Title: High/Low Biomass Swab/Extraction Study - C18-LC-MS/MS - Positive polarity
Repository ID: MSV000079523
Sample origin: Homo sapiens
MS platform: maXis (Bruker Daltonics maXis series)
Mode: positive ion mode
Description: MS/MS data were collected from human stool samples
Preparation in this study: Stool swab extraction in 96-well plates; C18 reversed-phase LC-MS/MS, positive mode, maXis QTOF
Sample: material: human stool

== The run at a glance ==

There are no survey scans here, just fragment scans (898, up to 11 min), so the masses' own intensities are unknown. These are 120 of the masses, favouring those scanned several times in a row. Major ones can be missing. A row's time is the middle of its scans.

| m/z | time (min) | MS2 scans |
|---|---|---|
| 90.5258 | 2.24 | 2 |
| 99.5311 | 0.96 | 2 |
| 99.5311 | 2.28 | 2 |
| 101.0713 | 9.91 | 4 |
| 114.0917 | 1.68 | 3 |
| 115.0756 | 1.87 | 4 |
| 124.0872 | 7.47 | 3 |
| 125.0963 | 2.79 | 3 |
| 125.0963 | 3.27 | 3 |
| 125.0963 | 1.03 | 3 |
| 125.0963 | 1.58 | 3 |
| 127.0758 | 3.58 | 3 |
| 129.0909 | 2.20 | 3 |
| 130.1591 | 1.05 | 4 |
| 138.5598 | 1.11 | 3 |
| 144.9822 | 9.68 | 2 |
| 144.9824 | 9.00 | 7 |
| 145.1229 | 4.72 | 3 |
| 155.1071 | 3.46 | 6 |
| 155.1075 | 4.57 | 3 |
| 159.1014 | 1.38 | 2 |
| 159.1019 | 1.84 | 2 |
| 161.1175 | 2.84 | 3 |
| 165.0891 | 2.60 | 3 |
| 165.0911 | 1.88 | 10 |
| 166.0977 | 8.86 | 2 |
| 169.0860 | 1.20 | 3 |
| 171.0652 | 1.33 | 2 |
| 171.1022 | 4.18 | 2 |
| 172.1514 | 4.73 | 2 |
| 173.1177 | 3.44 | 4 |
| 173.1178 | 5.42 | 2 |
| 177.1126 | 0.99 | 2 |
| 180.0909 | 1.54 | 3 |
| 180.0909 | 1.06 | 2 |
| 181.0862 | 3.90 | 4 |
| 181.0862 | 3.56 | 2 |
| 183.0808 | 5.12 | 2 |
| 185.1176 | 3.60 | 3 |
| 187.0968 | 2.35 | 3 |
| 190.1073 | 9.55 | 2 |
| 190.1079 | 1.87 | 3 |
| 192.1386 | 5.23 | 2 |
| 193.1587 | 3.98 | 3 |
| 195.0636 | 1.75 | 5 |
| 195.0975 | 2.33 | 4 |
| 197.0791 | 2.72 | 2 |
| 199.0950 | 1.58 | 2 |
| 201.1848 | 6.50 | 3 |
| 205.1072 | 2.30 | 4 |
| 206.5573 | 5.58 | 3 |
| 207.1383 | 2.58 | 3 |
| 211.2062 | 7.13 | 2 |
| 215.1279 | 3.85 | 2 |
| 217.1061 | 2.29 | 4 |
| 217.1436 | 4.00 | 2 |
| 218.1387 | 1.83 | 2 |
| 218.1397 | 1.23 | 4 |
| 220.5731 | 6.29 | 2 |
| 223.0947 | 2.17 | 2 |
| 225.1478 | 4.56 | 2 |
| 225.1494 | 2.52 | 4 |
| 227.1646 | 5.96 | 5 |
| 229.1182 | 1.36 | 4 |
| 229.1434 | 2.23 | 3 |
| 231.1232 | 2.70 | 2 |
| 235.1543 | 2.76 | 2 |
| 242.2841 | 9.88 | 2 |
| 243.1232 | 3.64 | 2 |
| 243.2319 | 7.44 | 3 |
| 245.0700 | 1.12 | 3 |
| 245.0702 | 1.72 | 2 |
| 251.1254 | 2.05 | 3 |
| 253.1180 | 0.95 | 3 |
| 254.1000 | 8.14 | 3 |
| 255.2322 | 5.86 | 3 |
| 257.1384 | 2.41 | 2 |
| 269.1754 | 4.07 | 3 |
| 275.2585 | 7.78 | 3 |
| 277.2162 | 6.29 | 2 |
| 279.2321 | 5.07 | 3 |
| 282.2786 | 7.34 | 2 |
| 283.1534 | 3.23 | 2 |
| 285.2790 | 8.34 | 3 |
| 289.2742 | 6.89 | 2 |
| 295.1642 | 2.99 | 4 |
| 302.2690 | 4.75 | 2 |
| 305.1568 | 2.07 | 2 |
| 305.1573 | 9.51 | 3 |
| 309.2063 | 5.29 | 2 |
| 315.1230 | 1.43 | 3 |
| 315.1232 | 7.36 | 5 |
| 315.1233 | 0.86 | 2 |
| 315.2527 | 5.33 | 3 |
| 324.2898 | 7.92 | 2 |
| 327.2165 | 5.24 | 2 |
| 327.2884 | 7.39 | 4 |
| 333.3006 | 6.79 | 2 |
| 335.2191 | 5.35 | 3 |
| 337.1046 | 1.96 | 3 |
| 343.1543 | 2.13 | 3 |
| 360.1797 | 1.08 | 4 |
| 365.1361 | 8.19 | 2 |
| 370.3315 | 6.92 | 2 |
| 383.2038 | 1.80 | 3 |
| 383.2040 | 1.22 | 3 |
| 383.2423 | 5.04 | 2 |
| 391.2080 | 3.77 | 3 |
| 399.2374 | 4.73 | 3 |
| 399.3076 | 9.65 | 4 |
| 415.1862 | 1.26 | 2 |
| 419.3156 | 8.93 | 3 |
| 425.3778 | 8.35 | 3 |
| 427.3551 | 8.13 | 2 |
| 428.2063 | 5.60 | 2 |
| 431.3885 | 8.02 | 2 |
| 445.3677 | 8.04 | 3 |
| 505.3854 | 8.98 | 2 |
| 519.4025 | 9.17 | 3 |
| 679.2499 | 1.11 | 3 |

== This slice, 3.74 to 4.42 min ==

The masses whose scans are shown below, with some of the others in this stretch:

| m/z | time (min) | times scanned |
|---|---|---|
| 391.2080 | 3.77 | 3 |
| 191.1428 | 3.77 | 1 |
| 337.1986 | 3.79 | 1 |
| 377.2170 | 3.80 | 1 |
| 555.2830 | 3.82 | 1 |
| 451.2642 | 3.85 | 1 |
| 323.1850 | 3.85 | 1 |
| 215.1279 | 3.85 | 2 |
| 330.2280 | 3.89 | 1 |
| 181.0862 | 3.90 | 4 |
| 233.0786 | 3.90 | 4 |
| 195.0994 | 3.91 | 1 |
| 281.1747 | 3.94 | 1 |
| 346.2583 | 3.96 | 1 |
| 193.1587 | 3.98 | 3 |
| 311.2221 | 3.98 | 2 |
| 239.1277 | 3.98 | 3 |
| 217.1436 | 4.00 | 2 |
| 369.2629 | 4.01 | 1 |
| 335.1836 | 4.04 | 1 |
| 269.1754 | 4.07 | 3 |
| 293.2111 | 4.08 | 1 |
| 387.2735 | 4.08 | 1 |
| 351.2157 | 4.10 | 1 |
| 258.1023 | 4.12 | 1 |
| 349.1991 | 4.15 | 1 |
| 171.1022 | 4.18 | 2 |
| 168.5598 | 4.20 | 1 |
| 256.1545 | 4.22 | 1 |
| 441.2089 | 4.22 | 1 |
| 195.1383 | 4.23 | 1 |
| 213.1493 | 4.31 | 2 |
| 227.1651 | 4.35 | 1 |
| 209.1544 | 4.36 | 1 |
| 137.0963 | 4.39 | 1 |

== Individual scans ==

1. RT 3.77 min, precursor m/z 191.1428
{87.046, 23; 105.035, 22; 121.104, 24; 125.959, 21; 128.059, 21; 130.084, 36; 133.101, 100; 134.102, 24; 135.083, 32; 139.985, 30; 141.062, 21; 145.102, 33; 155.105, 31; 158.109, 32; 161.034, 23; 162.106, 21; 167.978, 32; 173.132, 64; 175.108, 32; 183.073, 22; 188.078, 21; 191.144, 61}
Tentative composition C13H19O+. Much of the strong signal is not assigned to this ion.

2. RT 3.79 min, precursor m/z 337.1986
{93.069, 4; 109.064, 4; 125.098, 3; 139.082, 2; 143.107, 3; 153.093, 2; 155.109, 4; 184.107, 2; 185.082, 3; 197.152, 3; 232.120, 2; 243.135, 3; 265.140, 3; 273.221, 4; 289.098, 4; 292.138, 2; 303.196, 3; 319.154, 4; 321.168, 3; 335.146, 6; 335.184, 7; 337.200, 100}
Tentative composition C17H30NaO5+. This spectrum alone may not be enough to confirm it.

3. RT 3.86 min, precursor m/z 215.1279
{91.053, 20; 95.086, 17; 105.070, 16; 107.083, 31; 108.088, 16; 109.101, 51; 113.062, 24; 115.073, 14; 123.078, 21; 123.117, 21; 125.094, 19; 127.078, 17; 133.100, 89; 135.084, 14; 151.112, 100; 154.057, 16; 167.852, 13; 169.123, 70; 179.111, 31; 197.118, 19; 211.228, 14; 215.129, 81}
Ion formula C11H19O4+; adduct and structure open.
Fragment ions: 91.053: C7H7+; 95.086: C7H11+; 105.070: C8H9+; 109.101: C8H13+; 123.117: C9H15+ (C2H4O4 lost); 133.100: C10H13+; 151.112: C10H15O+ (CH2O2 + H2O lost); 169.123: C10H17O2+ (CH2O2 lost); 197.118: C11H17O3+ (H2O lost); 215.129: precursor

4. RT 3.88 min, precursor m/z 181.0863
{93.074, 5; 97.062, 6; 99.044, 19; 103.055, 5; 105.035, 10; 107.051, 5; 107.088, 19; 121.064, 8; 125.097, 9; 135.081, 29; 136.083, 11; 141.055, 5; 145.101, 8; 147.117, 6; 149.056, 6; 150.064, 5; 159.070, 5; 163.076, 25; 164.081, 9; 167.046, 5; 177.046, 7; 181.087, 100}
Likely formula C10H12O3 ([M+H]+, ion C10H13O3+).

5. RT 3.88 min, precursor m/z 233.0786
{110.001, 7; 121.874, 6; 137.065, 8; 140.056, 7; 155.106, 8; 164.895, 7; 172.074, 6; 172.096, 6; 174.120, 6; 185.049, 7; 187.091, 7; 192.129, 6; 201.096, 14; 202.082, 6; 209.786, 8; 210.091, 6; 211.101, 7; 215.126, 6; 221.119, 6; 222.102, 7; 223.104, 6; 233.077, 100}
Tentative composition C11H14NaO4+. Another ion of the same compound would help confirm this.

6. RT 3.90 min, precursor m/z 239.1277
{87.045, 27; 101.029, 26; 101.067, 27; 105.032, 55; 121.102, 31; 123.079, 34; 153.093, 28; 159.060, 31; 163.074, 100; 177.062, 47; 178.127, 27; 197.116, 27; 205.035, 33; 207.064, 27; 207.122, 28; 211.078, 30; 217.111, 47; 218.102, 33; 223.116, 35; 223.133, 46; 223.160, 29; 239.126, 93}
Tentative composition C13H19O4+. Much of the strong signal is not assigned to this ion.

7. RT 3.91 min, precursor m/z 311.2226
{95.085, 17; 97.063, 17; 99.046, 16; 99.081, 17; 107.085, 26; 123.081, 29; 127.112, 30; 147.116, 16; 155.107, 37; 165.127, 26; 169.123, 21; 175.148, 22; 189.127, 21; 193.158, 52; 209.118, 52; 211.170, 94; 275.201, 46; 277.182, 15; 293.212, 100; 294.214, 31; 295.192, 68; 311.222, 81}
Ion formula C18H31O4+; adduct and structure open.
Fragment ions: 95.085: C7H11+; 97.063: C6H9O+; 99.081: C6H11O+; 107.085: C8H11+; 123.081: C8H11O+; 127.112: C8H15O+; 147.116: C11H15+; 155.107: C9H15O2+; 165.127: C11H17O+; 169.123: C10H17O2+; 175.148: C13H19+; 193.158: C13H21O+; 209.118: C12H17O3+; 211.170: C13H23O2+; 275.201: C18H27O2+ (2 H2O lost); 277.182: C17H25O3+; 293.212: C18H29O3+ (H2O lost); 295.192: C17H27O4+ (CH4 lost); 311.222: precursor

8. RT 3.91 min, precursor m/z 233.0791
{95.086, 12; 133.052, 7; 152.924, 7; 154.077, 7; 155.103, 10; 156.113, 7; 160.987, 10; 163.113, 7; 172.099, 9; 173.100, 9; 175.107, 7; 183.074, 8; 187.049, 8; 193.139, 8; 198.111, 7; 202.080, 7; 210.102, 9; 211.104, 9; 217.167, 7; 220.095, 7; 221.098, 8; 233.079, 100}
Ion formula C11H14NaO4+; adduct and structure open. Another ion of the same compound would help confirm this.

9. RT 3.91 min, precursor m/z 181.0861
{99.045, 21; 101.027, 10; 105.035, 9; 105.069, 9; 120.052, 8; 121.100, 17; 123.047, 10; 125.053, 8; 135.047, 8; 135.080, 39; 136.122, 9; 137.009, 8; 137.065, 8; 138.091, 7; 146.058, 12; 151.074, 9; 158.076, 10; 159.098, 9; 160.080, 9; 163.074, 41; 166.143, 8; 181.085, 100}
Ion formula C10H13O3+; adduct and structure open.

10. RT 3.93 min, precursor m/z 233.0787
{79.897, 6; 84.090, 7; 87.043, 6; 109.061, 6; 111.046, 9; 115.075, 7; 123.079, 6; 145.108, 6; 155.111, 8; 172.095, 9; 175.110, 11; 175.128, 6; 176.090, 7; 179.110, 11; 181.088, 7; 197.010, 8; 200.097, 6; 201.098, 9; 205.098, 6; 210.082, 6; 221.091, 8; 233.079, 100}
Ion formula C11H14NaO4+; adduct and structure open. Another ion of the same compound would help confirm this.

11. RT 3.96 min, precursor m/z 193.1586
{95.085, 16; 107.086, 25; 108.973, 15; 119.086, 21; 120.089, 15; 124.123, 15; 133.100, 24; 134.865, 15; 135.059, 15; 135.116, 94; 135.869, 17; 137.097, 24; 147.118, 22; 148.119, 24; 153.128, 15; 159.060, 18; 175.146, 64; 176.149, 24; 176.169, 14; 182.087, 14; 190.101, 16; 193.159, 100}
Ion formula C13H21O+; adduct and structure open.

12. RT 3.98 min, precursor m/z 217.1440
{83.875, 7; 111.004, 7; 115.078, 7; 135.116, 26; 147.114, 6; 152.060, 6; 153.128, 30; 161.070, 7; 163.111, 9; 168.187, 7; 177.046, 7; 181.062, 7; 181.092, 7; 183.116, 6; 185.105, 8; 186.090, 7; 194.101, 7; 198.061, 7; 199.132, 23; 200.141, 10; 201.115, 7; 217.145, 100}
Tentatively Undecanedioic acid, O=C(O)CCCCCCCCCC(=O)O (C11H20O4, [M+H]+).

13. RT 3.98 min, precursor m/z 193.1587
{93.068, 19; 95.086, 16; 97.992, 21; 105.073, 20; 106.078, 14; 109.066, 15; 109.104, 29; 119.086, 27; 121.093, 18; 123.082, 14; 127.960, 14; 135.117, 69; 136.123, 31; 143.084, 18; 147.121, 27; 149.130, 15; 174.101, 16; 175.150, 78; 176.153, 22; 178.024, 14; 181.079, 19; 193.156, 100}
By mass alone: 123.082 C8H11O+, 119.086 C9H11+, 109.066 C7H9O+, 95.086 C7H11+. Formula: undetermined. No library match.

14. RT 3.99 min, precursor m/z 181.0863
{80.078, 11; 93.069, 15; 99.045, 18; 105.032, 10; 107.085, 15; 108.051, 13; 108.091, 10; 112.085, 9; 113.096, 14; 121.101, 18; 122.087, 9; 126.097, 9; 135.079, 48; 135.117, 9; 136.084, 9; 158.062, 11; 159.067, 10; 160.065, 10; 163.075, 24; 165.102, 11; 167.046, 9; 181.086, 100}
Ion formula C10H13O3+; adduct and structure open.

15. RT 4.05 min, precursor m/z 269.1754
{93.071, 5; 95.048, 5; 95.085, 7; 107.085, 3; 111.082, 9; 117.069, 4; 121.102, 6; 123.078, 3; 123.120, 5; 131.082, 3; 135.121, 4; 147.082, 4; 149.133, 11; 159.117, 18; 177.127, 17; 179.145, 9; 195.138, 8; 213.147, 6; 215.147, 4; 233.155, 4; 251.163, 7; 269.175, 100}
Ion formula C15H25O4+; adduct and structure open.
Fragment ions: 93.071: C7H9+; 95.048: C6H7O+; 95.085: C7H11+; 107.085: C8H11+; 111.082: C7H11O+; 117.069: C9H9+; 121.102: C9H13+; 147.082: C10H11O+; 149.133: C11H17+; 159.117: C12H15+; 177.127: C12H17O+ (C3H8O3 lost); 195.138: C12H19O2+ (C3H6O2 lost); 233.155: C15H21O2+ (2 H2O lost); 251.163: C15H23O3+ (H2O lost); 269.175: precursor

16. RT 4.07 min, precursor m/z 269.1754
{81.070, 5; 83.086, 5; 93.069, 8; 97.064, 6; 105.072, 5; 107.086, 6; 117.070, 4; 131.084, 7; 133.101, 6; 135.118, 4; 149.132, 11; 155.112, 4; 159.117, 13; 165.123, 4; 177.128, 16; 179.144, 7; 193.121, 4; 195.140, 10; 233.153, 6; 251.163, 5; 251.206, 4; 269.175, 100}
Ion formula C15H25O4+; adduct and structure open.
Fragment ions: 81.070: C6H9+; 83.086: C6H11+; 93.069: C7H9+; 97.064: C6H9O+; 107.086: C8H11+; 117.070: C9H9+; 131.084: C10H11+; 133.101: C10H13+; 135.118: C10H15+; 149.132: C11H17+; 159.117: C12H15+; 177.128: C12H17O+ (C3H8O3 lost); 179.144: C12H19O+ (C3H6O3 lost); 193.121: C12H17O2+ (C3H8O2 lost); 195.140: C12H19O2+ (C3H6O2 lost); 233.153: C15H21O2+ (2 H2O lost); 251.163: C15H23O3+ (H2O lost); 269.175: precursor

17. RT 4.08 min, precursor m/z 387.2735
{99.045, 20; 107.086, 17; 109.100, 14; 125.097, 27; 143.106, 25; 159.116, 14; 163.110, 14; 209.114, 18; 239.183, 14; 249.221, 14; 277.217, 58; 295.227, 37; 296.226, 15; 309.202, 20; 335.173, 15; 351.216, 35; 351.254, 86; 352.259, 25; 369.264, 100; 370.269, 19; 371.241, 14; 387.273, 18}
Losses from the precursor: H2O to 369.264, 2 H2O to 351.254. Candidate ion formulas, none certain: C21H39O6+, score 0.87; C19H40NaO6+, score 0.09. If right, neutral C21H38O6, [M+H]+. If C21H39O6+: fragments: 371.241 C20H35O6+, 369.264 C21H37O5+, 351.254 C21H35O4+, 295.227 C18H31O3+, 277.217 C18H29O2+, 249.221 C17H29O+, 159.116 C12H15+, 143.106 C8H15O2+, 125.097 C8H13O+, 109.100 C8H13+, 107.086 C8H11+, 99.045 C5H7O2+. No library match.

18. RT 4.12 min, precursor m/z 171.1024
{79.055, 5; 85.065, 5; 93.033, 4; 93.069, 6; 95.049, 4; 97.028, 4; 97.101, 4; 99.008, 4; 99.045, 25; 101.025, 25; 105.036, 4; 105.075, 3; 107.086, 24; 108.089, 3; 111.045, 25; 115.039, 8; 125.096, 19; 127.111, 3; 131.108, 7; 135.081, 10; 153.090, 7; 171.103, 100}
Ion formula C9H15O3+; adduct and structure open.
Fragment ions: 79.055: C6H7+ (C3H8O3 lost); 85.065: C5H9O+ (C4H6O2 lost); 93.033: C6H5O+; 93.069: C7H9+ (C2H6O3 lost); 95.049: C6H7O+ (C3H8O2 lost); 97.028: C5H5O2+ (C4H10O lost); 97.101: C7H13+ (C2H2O3 lost); 99.008: C4H3O3+ (C5H12 lost); 99.045: C5H7O2+ (C4H8O lost); 101.025: C4H5O3+ (C5H10 lost); 107.086: C8H11+ (CH2O2 + H2O lost); 111.045: C6H7O2+ (C3H8O lost); 115.039: C5H7O3+ (C4H8 lost); 125.096: C8H13O+ (CH2O2 lost); 127.111: C8H15O+ (CO2 lost); 135.081: C9H11O+ (2 H2O lost); 153.090: C9H13O2+ (H2O lost); 171.103: precursor

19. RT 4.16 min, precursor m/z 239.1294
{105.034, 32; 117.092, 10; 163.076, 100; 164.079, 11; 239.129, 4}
Likely formula C13H18O4 ([M+H]+, ion C13H19O4+). Likely class: Benzene and substituted derivatives.
Fragment ions: 105.034: C7H5O+; 117.092: C6H13O2+; 163.076: C10H11O2+ (C3H8O2 lost); 239.129: precursor

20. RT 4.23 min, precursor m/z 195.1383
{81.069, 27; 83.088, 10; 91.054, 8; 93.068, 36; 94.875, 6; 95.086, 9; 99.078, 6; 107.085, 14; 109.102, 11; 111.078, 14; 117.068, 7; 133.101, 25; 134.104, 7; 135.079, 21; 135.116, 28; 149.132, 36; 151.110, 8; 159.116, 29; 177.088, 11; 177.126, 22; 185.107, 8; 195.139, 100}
Ion formula C12H19O2+; adduct and structure open.
Fragment ions: 81.069: C6H9+; 91.054: C7H7+; 95.086: C7H11+; 107.085: C8H11+ (C4H8O2 lost); 109.102: C8H13+ (C4H6O2 lost); 133.101: C10H13+ (C2H6O2 lost); 135.116: C10H15+ (C2H4O2 lost); 149.132: C11H17+ (CH2O2 lost); 159.116: C12H15+ (2 H2O lost); 177.126: C12H17O+ (H2O lost); 195.139: precursor

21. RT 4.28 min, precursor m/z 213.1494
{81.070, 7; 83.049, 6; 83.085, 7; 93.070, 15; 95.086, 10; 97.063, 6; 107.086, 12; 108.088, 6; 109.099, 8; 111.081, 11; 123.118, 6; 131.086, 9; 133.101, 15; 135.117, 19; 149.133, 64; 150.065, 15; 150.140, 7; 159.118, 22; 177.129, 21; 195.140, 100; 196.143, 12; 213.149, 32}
Ion formula C12H21O3+; adduct and structure open.
Fragment ions: 81.070: C6H9+; 83.049: C5H7O+; 83.085: C6H11+; 93.070: C7H9+; 95.086: C7H11+; 107.086: C8H11+; 111.081: C7H11O+; 123.118: C9H15+ (C3H6O3 lost); 131.086: C10H11+; 133.101: C10H13+; 135.117: C10H15+ (C2H6O3 lost); 149.133: C11H17+ (CH2O2 + H2O lost); 159.118: C12H15+ (3 H2O lost); 177.129: C12H17O+ (2 H2O lost); 195.140: C12H19O2+ (H2O lost); 213.149: precursor

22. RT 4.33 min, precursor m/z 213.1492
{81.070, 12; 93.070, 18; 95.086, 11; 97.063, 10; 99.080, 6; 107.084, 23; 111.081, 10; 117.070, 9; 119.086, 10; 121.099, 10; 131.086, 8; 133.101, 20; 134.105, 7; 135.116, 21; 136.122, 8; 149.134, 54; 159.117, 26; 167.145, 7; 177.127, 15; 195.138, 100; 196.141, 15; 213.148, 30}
Likely formula C12H20O3 ([M+H]+, ion C12H21O3+).
Chance of each structure: Dodecanedioic acid, O=C(O)CCCCCCCCCCC(=O)O as [M+H-H2O]+: 0.17; oxacyclotridecane-2,9-dione, O=C1CCCCCCC(=O)OCCCC1 as [M+H]+: 0.05; other: 0.78
Fragment ions: 81.070: C6H9+; 93.070: C7H9+; 95.086: C7H11+; 97.063: C6H9O+; 99.080: C6H11O+; 107.084: C8H11+; 111.081: C7H11O+; 117.070: C9H9+; 119.086: C9H11+; 131.086: C10H11+; 133.101: C10H13+; 135.116: C10H15+ (C2H6O3 lost); 149.134: C11H17+ (CH2O2 + H2O lost); 159.117: C12H15+ (3 H2O lost); 177.127: C12H17O+ (2 H2O lost); 195.138: C12H19O2+ (H2O lost); 213.148: precursor

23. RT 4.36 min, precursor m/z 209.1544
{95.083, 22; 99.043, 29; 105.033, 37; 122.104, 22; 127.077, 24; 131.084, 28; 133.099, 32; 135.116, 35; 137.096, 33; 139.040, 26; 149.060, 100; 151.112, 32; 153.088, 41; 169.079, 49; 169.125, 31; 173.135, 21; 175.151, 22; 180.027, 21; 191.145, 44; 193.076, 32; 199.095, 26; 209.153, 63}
Tentative composition C13H21O2+. Much of the strong signal is not assigned to this ion.

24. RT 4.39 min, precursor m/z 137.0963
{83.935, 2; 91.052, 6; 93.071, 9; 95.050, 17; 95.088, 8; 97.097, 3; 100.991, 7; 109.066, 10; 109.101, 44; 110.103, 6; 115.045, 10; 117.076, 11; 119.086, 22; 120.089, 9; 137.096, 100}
Ion formula C9H13O+; adduct and structure open. Another ion of the same compound would help confirm this.
Fragment ions: 93.071: C7H9+ (C2H4O lost); 95.050: C6H7O+ (C3H6 lost); 109.066: C7H9O+ (C2H4 lost); 109.101: C8H13+ (CO lost); 119.086: C9H11+ (H2O lost); 137.096: precursor

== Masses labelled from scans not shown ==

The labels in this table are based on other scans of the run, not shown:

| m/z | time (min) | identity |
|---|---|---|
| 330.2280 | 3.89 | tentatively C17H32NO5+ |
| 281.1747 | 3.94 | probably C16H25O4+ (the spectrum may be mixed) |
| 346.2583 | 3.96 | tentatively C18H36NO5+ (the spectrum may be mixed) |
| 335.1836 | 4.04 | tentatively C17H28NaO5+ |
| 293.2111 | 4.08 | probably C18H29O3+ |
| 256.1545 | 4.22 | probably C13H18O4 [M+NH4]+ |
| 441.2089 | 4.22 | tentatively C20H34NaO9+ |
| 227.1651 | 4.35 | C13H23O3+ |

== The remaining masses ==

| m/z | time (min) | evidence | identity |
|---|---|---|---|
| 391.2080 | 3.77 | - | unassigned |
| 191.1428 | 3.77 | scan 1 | tentatively C13H19O+ (the spectrum may be mixed) |
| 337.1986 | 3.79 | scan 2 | tentatively C17H30NaO5+ |
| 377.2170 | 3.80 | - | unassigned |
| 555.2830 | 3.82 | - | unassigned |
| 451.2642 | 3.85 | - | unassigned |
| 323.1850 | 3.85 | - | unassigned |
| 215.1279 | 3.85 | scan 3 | C11H19O4+ |
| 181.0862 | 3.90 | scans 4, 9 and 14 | probably C10H12O3 [M+H]+ |
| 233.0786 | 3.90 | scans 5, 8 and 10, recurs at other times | tentatively C11H14NaO4+ (perhaps background, or a peak's tail) |
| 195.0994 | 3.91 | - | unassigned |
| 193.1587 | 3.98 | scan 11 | probably C13H21O+ |
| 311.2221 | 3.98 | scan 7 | C18H31O4+ |
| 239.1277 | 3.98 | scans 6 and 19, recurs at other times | probably C13H18O4 [M+H]+ (perhaps background, or a peak's tail) |
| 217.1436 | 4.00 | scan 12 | tentatively Undecanedioic acid, C11H20O4 [M+H]+ |
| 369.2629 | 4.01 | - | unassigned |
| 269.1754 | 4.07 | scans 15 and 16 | C15H25O4+ |
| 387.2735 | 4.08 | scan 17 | unassigned |
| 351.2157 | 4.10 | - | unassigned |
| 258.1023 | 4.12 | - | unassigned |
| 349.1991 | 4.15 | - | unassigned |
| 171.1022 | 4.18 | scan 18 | C9H15O3+ |
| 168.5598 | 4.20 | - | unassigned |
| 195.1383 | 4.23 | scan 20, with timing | probably [M+H-H2O]+ of the molecule that gives 213.1493 (C12H20O3) |
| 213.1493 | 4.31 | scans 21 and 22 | probably C12H20O3 [M+H]+ |
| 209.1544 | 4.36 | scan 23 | tentatively C13H21O2+ (the spectrum may be mixed) |
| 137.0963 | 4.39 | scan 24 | probably C9H13O+ |

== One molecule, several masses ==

- At 4.31 min, 2 masses probably come from one molecule, C12H20O3: 213.1493 [M+H]+ and 195.1383 [M+H-H2O]+.